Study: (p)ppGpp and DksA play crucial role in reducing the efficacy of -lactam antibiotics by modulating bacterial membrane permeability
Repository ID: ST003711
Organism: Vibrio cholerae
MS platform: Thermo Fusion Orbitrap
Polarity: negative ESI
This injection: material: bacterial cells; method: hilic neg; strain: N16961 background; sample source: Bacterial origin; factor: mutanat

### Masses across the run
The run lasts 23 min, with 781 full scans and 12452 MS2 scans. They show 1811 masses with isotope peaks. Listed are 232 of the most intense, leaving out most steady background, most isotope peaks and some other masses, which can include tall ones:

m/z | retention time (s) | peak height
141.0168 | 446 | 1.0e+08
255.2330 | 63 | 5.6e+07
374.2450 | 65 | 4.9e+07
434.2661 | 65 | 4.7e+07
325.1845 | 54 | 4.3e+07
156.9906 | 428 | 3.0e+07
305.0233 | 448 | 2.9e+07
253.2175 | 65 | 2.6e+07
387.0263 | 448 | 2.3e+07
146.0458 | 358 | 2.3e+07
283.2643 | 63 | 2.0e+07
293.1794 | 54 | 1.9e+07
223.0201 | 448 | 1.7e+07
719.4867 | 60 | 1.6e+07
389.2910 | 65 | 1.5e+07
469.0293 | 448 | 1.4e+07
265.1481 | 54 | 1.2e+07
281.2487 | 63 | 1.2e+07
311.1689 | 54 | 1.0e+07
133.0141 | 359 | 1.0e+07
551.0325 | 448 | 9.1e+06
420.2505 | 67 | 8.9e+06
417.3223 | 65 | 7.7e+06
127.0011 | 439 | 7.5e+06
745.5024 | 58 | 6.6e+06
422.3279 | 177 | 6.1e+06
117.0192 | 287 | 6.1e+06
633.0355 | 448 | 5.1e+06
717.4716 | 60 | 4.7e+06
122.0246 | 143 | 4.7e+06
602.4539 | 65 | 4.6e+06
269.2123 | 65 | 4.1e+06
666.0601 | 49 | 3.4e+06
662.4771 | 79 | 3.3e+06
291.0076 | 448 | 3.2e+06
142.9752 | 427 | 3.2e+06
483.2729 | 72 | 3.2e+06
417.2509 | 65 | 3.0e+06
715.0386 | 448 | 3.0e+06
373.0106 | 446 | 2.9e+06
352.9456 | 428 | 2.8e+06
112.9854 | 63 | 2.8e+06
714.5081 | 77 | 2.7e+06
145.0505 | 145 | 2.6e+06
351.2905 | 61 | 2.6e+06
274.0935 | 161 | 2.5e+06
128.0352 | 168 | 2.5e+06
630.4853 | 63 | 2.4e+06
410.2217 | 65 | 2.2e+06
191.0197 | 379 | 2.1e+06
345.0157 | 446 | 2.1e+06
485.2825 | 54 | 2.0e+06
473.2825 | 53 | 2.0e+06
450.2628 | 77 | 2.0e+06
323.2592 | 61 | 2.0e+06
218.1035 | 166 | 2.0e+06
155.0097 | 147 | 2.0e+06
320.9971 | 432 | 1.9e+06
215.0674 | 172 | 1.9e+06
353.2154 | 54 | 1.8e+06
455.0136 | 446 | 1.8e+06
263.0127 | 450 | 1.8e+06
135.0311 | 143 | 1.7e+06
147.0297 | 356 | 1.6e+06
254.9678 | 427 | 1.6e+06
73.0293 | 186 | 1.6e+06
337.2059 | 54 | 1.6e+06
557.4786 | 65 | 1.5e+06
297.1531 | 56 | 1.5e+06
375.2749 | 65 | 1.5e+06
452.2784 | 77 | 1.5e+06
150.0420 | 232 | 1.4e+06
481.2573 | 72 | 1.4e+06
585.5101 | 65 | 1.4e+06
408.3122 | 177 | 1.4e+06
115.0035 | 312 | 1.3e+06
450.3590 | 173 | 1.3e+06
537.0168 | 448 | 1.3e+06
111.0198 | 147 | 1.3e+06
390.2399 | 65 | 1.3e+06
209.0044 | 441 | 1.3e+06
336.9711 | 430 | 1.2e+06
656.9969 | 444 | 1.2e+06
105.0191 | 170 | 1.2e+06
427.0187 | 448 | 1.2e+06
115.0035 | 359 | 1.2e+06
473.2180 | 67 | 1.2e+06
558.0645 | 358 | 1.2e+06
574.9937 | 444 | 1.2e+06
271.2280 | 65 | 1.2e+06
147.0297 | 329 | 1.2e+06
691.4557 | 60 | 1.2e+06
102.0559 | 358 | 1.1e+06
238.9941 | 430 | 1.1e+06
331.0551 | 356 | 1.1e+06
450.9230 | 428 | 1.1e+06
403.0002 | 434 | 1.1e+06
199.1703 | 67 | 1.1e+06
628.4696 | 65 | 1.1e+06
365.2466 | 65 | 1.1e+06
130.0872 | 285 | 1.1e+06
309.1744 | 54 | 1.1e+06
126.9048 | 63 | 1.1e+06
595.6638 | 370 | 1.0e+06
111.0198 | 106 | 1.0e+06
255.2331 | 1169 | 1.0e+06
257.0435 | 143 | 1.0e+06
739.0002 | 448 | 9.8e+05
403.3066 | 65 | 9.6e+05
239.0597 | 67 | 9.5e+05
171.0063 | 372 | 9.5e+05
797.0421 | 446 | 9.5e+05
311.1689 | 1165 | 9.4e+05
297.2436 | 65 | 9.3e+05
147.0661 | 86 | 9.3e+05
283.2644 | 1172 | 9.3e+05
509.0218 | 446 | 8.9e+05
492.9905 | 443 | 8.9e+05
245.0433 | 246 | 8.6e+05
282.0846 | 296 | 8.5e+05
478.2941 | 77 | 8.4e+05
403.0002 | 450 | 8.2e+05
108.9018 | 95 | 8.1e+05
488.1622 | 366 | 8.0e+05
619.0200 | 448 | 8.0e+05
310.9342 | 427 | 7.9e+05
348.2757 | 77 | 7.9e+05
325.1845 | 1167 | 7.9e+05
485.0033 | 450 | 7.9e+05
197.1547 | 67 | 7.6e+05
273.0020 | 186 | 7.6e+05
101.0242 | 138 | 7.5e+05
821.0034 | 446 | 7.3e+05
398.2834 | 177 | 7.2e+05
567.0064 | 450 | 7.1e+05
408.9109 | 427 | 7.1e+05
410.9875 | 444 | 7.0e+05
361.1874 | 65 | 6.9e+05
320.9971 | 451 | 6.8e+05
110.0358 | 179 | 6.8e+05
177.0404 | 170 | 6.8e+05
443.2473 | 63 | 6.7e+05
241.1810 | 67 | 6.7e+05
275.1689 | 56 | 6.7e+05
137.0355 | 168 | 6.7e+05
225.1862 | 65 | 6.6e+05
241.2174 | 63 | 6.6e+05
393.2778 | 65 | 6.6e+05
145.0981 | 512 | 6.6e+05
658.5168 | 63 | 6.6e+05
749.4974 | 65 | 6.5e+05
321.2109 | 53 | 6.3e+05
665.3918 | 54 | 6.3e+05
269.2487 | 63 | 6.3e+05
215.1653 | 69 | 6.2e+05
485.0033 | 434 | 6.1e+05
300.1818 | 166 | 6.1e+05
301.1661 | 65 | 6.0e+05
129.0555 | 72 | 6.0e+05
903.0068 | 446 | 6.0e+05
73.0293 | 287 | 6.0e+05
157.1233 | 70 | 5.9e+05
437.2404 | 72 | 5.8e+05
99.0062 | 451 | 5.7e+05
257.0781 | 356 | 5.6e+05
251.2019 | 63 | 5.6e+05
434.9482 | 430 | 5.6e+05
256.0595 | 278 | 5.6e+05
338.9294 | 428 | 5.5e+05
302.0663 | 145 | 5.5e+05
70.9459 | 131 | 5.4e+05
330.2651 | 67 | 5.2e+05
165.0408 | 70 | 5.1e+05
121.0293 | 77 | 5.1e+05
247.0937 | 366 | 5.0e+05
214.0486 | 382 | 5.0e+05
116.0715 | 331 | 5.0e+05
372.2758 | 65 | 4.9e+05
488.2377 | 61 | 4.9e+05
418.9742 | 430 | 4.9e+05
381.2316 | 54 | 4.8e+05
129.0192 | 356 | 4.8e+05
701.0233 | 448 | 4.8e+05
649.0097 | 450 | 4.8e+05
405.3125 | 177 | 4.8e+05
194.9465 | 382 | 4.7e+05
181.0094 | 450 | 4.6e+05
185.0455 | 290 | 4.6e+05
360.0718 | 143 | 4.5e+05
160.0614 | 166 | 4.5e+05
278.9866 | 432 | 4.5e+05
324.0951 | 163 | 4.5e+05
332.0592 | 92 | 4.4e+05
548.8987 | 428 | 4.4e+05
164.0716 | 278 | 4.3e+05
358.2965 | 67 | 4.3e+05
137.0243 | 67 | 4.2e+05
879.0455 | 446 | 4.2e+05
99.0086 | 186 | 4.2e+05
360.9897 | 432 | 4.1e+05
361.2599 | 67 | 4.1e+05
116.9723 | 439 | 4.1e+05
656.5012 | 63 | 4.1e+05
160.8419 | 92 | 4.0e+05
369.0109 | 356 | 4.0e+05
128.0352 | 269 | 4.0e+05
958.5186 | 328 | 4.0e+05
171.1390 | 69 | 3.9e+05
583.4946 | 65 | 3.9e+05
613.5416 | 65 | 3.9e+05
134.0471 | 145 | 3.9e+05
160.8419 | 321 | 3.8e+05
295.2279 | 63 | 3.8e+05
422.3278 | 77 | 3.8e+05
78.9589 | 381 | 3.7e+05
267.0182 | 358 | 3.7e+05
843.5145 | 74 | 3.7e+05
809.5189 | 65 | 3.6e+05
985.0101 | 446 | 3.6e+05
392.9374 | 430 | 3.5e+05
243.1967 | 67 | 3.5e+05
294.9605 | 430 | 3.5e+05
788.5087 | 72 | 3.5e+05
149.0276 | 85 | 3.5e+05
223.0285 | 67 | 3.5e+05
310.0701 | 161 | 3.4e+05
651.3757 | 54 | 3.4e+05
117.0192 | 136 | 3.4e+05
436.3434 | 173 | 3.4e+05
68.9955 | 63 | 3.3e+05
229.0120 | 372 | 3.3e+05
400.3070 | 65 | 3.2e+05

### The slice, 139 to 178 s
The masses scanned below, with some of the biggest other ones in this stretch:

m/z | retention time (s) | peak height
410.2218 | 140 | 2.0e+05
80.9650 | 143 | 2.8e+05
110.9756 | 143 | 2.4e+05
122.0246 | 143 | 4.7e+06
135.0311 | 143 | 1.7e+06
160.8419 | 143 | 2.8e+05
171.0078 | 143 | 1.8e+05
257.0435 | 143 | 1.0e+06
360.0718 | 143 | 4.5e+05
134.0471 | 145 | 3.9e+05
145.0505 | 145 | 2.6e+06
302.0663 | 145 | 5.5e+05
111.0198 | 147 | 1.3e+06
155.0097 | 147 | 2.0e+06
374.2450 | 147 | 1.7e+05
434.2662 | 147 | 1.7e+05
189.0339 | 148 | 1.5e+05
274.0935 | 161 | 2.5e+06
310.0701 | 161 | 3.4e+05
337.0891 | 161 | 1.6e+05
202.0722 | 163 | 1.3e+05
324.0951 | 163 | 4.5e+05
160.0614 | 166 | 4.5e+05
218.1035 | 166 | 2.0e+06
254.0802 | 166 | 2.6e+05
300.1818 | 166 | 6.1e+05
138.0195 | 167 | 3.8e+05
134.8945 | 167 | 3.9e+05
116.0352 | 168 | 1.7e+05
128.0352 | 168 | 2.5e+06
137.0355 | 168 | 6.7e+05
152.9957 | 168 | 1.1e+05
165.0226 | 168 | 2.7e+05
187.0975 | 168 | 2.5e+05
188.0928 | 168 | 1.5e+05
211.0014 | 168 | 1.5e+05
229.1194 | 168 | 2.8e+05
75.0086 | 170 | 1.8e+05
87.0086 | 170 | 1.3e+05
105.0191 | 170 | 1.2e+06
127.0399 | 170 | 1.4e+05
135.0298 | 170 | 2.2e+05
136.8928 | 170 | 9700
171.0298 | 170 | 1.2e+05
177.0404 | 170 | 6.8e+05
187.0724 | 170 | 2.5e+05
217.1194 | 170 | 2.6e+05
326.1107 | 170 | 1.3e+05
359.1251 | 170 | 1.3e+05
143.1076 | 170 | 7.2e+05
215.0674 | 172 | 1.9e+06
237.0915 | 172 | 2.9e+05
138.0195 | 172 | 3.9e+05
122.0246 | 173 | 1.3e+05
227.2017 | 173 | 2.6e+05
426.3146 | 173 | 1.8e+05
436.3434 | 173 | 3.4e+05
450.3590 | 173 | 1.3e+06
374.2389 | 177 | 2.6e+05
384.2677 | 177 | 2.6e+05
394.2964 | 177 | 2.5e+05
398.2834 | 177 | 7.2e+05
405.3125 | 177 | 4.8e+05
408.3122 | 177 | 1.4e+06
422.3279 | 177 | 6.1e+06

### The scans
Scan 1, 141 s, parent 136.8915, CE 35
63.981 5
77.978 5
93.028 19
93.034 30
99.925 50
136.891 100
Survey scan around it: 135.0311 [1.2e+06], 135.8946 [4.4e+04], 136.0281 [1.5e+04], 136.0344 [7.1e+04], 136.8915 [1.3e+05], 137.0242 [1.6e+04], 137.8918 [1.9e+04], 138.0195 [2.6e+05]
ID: Likely inorganic or metal-containing ion. This scan alone may not settle the call.

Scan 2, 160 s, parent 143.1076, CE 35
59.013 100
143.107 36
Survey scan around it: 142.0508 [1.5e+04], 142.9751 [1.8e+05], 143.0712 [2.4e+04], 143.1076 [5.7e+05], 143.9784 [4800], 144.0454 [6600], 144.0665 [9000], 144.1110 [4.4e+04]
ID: Ion C8H15O2-, likely [M-H]- of C8H16O2; structure open.
Fragment ions: m/z 59.013 C2H3O2- (loss of C6H12) | m/z 143.107 C8H15O2- (precursor)
Possible structures for C8H16O2 [M-H]- (probability): Hexyl acetate, CCCCCCOC(C)=O (0.25) | something else (0.75)

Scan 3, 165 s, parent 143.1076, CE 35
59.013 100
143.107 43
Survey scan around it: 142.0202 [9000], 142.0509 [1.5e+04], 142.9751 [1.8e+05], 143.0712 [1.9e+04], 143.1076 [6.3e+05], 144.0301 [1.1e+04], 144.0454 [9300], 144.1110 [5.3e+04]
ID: Ion C8H15O2-, likely [M-H]- of C8H16O2; structure open.
Fragment ions: m/z 59.013 C2H3O2- (loss of C6H12) | m/z 143.107 C8H15O2- (precursor)
Possible structures for C8H16O2 [M-H]- (probability): Hexyl acetate, CCCCCCOC(C)=O (0.25) | something else (0.75)

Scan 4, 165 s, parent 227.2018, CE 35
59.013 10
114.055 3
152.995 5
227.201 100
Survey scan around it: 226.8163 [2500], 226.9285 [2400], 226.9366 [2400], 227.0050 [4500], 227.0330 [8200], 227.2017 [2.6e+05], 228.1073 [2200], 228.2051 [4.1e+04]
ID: Ion C14H27O2-, likely [M-H]- of C14H28O2; structure open.
Fragment ions: m/z 59.013 C2H3O2- (loss of C12H24) | m/z 227.201 C14H27O2- (precursor)
Possible structures for C14H28O2 [M-H]- (probability): Dodecyl acetate, CCCCCCCCCCCCOC(C)=O (0.25) | something else (0.75)

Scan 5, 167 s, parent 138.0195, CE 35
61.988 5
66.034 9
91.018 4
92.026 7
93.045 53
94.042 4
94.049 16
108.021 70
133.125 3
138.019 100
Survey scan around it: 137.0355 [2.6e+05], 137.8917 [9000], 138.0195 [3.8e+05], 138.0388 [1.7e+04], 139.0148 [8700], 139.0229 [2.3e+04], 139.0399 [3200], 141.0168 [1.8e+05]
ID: Ion C6H4NO3-, likely [M-H]- of C6H5NO3; structure open.

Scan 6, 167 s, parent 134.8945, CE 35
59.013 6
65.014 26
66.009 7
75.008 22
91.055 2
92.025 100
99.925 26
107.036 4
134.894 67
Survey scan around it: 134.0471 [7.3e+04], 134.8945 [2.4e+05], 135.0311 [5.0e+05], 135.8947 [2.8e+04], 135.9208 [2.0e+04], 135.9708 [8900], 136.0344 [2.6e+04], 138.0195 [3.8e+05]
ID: Formula: undetermined. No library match. The spectrum may be mixed.

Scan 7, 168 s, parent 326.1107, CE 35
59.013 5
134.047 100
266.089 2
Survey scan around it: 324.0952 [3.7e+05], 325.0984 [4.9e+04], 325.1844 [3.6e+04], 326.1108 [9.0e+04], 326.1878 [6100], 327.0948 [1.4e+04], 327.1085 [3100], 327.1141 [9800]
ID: [M+CH3COO]- of C10H13N5O4, probably Adenosine, Nc1ncnc2c1ncn2C1OC(CO)C(O)C1O. Class: Purine nucleosides.
Fragment ions: m/z 59.013 C2H3O2- | m/z 134.047 C5H4N5- deprotonated adenine
Possible structures for C10H13N5O4 [M+CH3COO]- (probability): Adenosine, Nc1ncnc2c1ncn2C1OC(CO)C(O)C1O (0.72) | something else (0.28)

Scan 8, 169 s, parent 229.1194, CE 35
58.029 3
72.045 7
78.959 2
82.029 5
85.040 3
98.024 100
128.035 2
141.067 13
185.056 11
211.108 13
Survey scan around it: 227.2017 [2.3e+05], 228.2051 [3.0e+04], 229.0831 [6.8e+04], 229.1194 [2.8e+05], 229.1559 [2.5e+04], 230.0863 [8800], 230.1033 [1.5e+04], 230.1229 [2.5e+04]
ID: Ion C10H17N2O4-, likely [M-H]- of C10H18N2O4; structure open.
Fragment ions: m/z 72.045 C3H6NO- (loss of C7H11NO3) | m/z 82.029 C4H4NO- (loss of C6H13NO3) | m/z 98.024 C4H4NO2- (loss of C6H13NO2) | m/z 141.067 C6H9N2O2- (loss of C4H8O2) | m/z 185.056 C7H9N2O4- (loss of C3H8) | m/z 211.108 C10H15N2O3- (loss of H2O)
Possible structures for C10H18N2O4 [M-H]- (probability): CC(=O)NCCCCNC(=O)CCC(=O)O (in silico) (0.07) | 4-[2-(2-methylpropanoylamino)ethylamino]-4-oxobutanoic acid, CC(C)C(=O)NCCNC(=O)CCC(=O)O (0.06) | 4-[2-(butanoylamino)ethylamino]-4-oxobutanoic acid, CCCC(=O)NCCNC(=O)CCC(=O)O (0.05) | something else (0.82)

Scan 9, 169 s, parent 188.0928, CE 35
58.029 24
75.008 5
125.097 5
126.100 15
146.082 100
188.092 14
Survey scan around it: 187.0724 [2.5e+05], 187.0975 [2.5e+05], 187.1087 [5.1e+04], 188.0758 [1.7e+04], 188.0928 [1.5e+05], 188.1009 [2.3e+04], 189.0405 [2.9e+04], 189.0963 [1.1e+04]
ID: Ion C8H14NO4-, likely [M-H]- of C8H15NO4; structure open. Class: Carboxylic acids and derivatives.
Fragment ions: m/z 58.029 C2H4NO- (loss of C6H10O3) | m/z 75.008 C2H3O3- (loss of C6H11NO) | m/z 146.082 C6H12NO3- (loss of C2H2O) | m/z 188.092 C8H14NO4- (precursor)

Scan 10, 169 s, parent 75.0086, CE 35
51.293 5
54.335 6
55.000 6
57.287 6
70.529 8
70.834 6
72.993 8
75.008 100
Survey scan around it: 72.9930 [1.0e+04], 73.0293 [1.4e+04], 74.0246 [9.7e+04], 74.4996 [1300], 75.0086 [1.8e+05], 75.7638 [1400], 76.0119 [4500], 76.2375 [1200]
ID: Composition C2H3O3-; not identified further. May be an in-source fragment.

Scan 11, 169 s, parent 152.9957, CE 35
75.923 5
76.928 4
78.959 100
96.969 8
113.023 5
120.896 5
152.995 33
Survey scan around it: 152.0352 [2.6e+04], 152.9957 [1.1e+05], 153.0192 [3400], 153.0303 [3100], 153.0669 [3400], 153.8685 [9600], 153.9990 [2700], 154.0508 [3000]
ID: Composition C3H6O5P-; not identified further.
Fragment ions: m/z 78.959 O3P- (loss of C3H6O2) | m/z 96.969 H2O4P- (loss of C3H4O) | m/z 152.995 C3H6O5P- (precursor)

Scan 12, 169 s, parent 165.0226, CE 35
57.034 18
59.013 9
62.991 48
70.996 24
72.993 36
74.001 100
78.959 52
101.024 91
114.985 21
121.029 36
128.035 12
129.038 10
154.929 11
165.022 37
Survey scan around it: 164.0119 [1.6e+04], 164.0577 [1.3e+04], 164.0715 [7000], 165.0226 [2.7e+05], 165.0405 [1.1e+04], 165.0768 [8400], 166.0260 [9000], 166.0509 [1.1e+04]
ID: Ion C5H9O4S-, likely [M-H]- of C5H10O4S; structure open.
Fragment ions: m/z 57.034 C3H5O- (loss of C2H4O3S) | m/z 59.013 C2H3O2- (loss of C3H6O2S) | m/z 62.991 CH3OS- (loss of C4H6O3) | m/z 70.996 C3H3S- (loss of C2H6O4) | m/z 72.993 C2HO3- (loss of C3H8OS) | m/z 101.024 C4H5O3- (loss of CH4OS) | m/z 114.985 C4H3O2S- | m/z 165.022 C5H9O4S- (precursor)
Possible structures for C5H10O4S [M-H]- (probability): 2-hydroxy-4-methylsulfinylbutanoic acid, CS(=O)CCC(O)C(=O)O (0.13) | something else (0.87)

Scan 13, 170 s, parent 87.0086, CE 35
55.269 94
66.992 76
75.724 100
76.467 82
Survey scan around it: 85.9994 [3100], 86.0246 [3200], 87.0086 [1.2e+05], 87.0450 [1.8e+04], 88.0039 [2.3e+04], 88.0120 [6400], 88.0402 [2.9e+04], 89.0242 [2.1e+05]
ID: Best ion formula, uncertain: C3H3O3-. This ion alone may not settle the call. Much of the strong signal is not assigned to this ion.

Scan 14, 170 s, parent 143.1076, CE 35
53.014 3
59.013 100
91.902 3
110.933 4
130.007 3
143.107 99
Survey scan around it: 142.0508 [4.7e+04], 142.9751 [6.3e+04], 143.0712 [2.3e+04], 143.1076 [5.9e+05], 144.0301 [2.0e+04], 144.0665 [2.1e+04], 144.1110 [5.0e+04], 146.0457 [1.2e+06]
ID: Ion C8H15O2-, likely [M-H]- of C8H16O2; structure open.
Fragment ions: m/z 59.013 C2H3O2- (loss of C6H12) | m/z 143.107 C8H15O2- (precursor)
Possible structures for C8H16O2 [M-H]- (probability): Hexyl acetate, CCCCCCOC(C)=O (0.25) | something else (0.75)

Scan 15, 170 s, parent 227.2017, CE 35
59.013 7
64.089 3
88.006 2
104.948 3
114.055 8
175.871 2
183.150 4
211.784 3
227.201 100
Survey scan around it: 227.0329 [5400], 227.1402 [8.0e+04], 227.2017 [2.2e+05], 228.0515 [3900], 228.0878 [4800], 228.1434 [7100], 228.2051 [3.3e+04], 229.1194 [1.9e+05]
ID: Ion C14H27O2-, likely [M-H]- of C14H28O2; structure open.

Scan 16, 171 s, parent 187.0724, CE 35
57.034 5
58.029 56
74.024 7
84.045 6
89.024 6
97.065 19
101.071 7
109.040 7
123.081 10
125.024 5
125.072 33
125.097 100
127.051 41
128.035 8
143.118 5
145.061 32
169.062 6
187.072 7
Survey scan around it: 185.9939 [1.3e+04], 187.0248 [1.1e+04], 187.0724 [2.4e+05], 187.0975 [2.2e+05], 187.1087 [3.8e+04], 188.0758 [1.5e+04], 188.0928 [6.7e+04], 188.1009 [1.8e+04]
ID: Composition C7H11N2O4-; not identified further. Class: Carboxylic acids and derivatives. The spectrum may be mixed.
Fragment ions: m/z 57.034 C3H5O- (loss of C4H6N2O3) | m/z 58.029 C2H4NO- (loss of C5H7NO3) | m/z 74.024 C2H4NO2- (loss of C5H7NO2) | m/z 84.045 C4H6NO- (loss of C3H5NO3) | m/z 89.024 C3H5O3- (loss of C4H6N2O) | m/z 97.065 C6H9O- (loss of CH2N2O3) | m/z 101.071 C4H9N2O- (loss of C3H2O3) | m/z 109.040 C5H5N2O- (loss of C2H6O3) | m/z 125.024 C6H5O3- (loss of CH6N2O) | m/z 125.072 C6H9N2O- (loss of CH2O3) | m/z 127.051 C5H7N2O2- (loss of C2H4O2) | m/z 128.035 C5H6NO3- (loss of C2H5NO) | m/z 145.061 C5H9N2O3- (loss of C2H2O) | m/z 169.062 C7H9N2O3- (loss of H2O) | m/z 187.072 C7H11N2O4- (precursor)

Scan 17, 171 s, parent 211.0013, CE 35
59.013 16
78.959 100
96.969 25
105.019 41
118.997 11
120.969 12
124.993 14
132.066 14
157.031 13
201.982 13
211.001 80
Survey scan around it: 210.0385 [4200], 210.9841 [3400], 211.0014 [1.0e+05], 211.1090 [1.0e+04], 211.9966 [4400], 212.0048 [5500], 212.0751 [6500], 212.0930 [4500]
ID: Ion C5H8O7P-, likely [M-H]- of C5H9O7P; structure open.
Fragment ions: m/z 59.013 C2H3O2- (loss of C3H5O5P) | m/z 78.959 O3P- (loss of C5H8O4) | m/z 96.969 H2O4P- (loss of C5H6O3) | m/z 105.019 C3H5O4- (loss of C2H3O3P) | m/z 120.969 C2H2O4P- (loss of C3H6O3) | m/z 211.001 C5H8O7P- (precursor)

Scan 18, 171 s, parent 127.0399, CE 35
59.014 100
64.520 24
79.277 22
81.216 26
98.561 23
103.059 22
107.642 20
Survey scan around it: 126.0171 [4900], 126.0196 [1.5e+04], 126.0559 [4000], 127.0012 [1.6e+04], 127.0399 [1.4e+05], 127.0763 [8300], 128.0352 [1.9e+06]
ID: Composition C6H7O3-; not identified further. This scan alone may not settle the call. Much of the strong signal is not assigned to this ion.

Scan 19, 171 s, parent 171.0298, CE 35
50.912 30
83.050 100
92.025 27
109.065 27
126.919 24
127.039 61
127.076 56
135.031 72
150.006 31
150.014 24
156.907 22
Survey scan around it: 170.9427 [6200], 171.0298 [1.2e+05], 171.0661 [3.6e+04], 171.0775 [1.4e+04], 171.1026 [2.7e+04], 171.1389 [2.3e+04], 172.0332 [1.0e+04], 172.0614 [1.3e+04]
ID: Composition C7H7O5-; not identified further.

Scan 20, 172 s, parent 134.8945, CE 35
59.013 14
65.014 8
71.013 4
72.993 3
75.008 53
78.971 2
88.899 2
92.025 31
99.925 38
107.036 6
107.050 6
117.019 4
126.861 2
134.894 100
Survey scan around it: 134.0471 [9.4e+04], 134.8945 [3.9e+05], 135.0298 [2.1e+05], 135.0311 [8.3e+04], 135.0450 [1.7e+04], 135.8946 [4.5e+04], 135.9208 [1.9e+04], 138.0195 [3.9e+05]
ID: Formula: undetermined. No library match.

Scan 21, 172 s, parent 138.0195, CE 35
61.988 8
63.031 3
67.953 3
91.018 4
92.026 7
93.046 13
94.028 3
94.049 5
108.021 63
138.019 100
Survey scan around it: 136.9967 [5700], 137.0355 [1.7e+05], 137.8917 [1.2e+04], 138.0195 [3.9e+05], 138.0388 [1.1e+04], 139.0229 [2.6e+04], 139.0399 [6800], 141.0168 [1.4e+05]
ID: Composition C6H4NO3-; not identified further.

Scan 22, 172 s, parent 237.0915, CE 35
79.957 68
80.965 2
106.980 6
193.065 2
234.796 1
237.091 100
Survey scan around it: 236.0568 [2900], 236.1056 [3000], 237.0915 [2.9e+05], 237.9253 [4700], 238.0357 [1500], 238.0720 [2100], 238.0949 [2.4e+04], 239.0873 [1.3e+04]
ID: [M-H]- of C8H18N2O4S: 4-(2-Hydroxyethyl)-1-piperazineethanesulfonic acid, O=S(=O)(O)CCN1CCN(CCO)CC1. Class: Diazinanes.
Fragment ions: m/z 106.980 C2H3O3S- (loss of C6H14N2O) | m/z 237.091 C8H17N2O4S- (precursor)
Possible structures for C8H18N2O4S [M-H]- (probability): 4-(2-Hydroxyethyl)-1-piperazineethanesulfonic acid, O=S(=O)(O)CCN1CCN(CCO)CC1 (0.94) | something else (0.06)

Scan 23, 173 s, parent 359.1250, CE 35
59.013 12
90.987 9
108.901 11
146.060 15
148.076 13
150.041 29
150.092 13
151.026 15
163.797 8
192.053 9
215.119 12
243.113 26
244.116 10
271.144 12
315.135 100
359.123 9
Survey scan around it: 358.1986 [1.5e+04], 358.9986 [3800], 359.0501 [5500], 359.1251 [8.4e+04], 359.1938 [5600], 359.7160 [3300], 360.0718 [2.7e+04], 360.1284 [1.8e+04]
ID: Best ion formula, uncertain: C18H19N2O6-. This scan alone may not settle the call.
Fragment ions: m/z 59.013 C2H3O2- | m/z 146.060 C9H8NO- | m/z 148.076 C9H10NO- | m/z 150.092 C9H12NO- | m/z 215.119 C13H15N2O- (loss of C5H4O5) | m/z 243.113 C14H15N2O2- (loss of C4H4O4) | m/z 271.144 C16H19N2O2- (loss of C2O4) | m/z 315.135 C17H19N2O4- (loss of CO2) | m/z 359.123 C18H19N2O6- (precursor)

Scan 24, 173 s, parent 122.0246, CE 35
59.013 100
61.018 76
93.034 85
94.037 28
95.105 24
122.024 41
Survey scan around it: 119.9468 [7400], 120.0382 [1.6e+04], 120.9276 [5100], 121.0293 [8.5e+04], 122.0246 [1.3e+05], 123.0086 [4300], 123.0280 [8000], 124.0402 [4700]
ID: Best ion formula, uncertain: C6H4NO2-. This scan alone may not settle the call.

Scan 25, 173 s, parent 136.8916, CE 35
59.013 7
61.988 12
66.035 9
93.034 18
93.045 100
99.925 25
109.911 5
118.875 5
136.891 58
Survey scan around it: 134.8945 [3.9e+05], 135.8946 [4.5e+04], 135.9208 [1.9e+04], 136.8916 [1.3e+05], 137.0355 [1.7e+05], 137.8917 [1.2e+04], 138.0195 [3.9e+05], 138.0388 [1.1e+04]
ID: Formula: undetermined. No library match. The spectrum may be mixed.

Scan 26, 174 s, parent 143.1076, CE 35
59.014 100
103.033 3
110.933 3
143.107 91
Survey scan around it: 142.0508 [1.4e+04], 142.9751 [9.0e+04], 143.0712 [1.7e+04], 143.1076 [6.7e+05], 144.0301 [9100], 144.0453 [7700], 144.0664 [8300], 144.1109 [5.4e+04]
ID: Ion C8H15O2-, likely [M-H]- of C8H16O2; structure open.
Fragment ions: m/z 59.014 C2H3O2- (loss of C6H12) | m/z 143.107 C8H15O2- (precursor)
Possible structures for C8H16O2 [M-H]- (probability): Hexyl acetate, CCCCCCOC(C)=O (0.25) | something else (0.75)

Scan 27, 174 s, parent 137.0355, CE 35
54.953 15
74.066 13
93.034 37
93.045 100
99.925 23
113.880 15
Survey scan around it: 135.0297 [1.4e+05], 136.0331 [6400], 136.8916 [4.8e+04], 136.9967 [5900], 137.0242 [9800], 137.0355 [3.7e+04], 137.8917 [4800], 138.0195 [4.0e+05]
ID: Composition C6H5N2O2-; not identified further. This scan alone may not settle the call. The spectrum may be mixed.

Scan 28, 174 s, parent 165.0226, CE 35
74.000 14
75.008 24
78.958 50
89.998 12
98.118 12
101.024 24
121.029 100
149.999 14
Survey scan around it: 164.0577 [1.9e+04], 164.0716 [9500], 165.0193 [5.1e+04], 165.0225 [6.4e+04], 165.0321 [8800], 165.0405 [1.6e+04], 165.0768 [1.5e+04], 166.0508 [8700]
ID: Composition C5H9O4S-; not identified further. This scan alone may not settle the call. The spectrum may be mixed.

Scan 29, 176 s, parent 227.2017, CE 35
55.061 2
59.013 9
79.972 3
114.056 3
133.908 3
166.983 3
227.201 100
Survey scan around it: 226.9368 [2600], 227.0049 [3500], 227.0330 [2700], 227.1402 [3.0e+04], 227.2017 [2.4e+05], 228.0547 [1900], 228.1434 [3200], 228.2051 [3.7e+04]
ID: Ion C14H27O2-, likely [M-H]- of C14H28O2; structure open.

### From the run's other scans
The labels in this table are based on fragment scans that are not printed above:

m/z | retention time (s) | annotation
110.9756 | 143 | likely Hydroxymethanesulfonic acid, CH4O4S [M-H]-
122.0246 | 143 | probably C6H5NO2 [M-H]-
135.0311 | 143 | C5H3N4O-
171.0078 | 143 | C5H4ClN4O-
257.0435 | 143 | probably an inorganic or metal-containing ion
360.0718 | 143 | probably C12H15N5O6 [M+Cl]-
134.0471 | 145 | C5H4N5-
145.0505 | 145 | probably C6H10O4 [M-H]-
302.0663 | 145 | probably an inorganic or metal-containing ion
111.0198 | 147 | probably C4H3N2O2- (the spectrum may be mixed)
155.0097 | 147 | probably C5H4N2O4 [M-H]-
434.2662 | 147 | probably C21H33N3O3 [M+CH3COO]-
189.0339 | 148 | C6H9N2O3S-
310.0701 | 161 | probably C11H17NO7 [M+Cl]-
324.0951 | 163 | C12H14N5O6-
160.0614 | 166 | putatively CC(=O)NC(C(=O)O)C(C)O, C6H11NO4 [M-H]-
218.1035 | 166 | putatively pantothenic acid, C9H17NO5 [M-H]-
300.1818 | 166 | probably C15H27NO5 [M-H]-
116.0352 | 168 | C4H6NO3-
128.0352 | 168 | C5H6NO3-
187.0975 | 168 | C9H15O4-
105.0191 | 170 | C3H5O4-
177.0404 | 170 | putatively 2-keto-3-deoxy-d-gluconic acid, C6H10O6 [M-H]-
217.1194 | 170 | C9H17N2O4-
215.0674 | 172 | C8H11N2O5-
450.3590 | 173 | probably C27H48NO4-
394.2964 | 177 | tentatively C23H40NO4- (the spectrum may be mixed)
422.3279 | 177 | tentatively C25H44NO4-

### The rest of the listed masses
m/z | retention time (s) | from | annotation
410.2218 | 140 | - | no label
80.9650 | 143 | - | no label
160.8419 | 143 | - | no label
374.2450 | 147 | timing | probably [M-H]- of the molecule that gives 434.2662 (C21H33N3O3)
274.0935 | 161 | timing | probably [M-H]- of the molecule that gives 310.0701 (C11H17NO7)
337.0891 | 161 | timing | probably [M+NO3]- of the molecule that gives 310.0701 (C11H17NO7)
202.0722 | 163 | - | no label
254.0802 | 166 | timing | probably [M+Cl]- of the molecule that gives 218.1035 (putatively pantothenic acid)
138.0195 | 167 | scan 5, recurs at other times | probably C6H5NO3 [M-H]- (perhaps background, or a peak's tail)
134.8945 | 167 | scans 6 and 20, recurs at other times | no label (perhaps background, or a peak's tail)
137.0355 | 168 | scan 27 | probably C6H5N2O2- (the spectrum may be mixed)
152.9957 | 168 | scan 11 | C3H6O5P-
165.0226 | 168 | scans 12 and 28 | probably C5H10O4S [M-H]-
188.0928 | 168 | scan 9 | probably C8H15NO4 [M-H]-
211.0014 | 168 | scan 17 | probably C5H9O7P [M-H]-
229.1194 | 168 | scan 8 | probably C10H18N2O4 [M-H]-
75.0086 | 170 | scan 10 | probably C2H3O3-
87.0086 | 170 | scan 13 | tentatively C3H3O3- (the spectrum may be mixed)
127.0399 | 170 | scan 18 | probably C6H7O3- (the spectrum may be mixed)
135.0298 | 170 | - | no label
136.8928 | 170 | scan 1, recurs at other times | probably an inorganic or metal-containing ion (perhaps background, or a peak's tail)
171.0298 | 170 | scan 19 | probably C7H7O5-
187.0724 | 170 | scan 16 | C7H11N2O4- (the spectrum may be mixed)
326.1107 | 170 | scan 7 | likely Adenosine, C10H13N5O4 [M+CH3COO]-
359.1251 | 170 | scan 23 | tentatively C18H19N2O6-
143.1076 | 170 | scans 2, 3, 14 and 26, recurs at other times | probably C8H16O2 [M-H]- (perhaps background, or a peak's tail)
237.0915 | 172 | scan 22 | 4-(2-Hydroxyethyl)-1-piperazineethanesulfonic acid, C8H18N2O4S [M-H]-, usually a lab contaminant
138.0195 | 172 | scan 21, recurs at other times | probably C6H4NO3- (perhaps background, or a peak's tail)
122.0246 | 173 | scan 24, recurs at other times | tentatively C6H4NO2- (perhaps background, or a peak's tail)
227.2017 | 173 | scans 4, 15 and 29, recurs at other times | probably C14H28O2 [M-H]- (perhaps background, or a peak's tail)
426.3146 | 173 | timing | probably [M+Cl]- of the molecule that gives 450.3590 (C25H45NO2)
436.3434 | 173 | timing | probably [M+HCOO]- of the molecule that gives 450.3590 (C25H45NO2)
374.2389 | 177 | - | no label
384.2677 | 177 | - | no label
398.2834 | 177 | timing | probably [M+Cl]- of the molecule that gives 422.3279 (tentatively C23H41NO2)
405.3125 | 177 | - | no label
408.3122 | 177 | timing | probably [M+HCOO]- of the molecule that gives 422.3279 (tentatively C23H41NO2)

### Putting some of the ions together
- At 147 s, 2 masses probably come from one molecule, C21H33N3O3: 434.2662 [M+CH3COO]- and 374.2450 [M-H]-.
- At 161 s, 3 masses probably come from one molecule, C11H17NO7: 310.0701 [M+Cl]-, 274.0935 [M-H]- and 337.0891 [M+NO3]-.
- At 166 s, 2 masses probably come from one molecule, putatively pantothenic acid (C9H17NO5): 218.1035 [M-H]- and 254.0802 [M+Cl]-.
- At 173 s, 3 masses probably come from one molecule, C25H45NO2: 450.3590 [M+CH3COO]-, 436.3434 [M+HCOO]- and 426.3146 [M+Cl]-.
- At 177 s, 3 masses probably come from one molecule, C23H41NO2: 422.3279 [M+CH3COO]-, 408.3122 [M+HCOO]- and 398.2834 [M+Cl]-.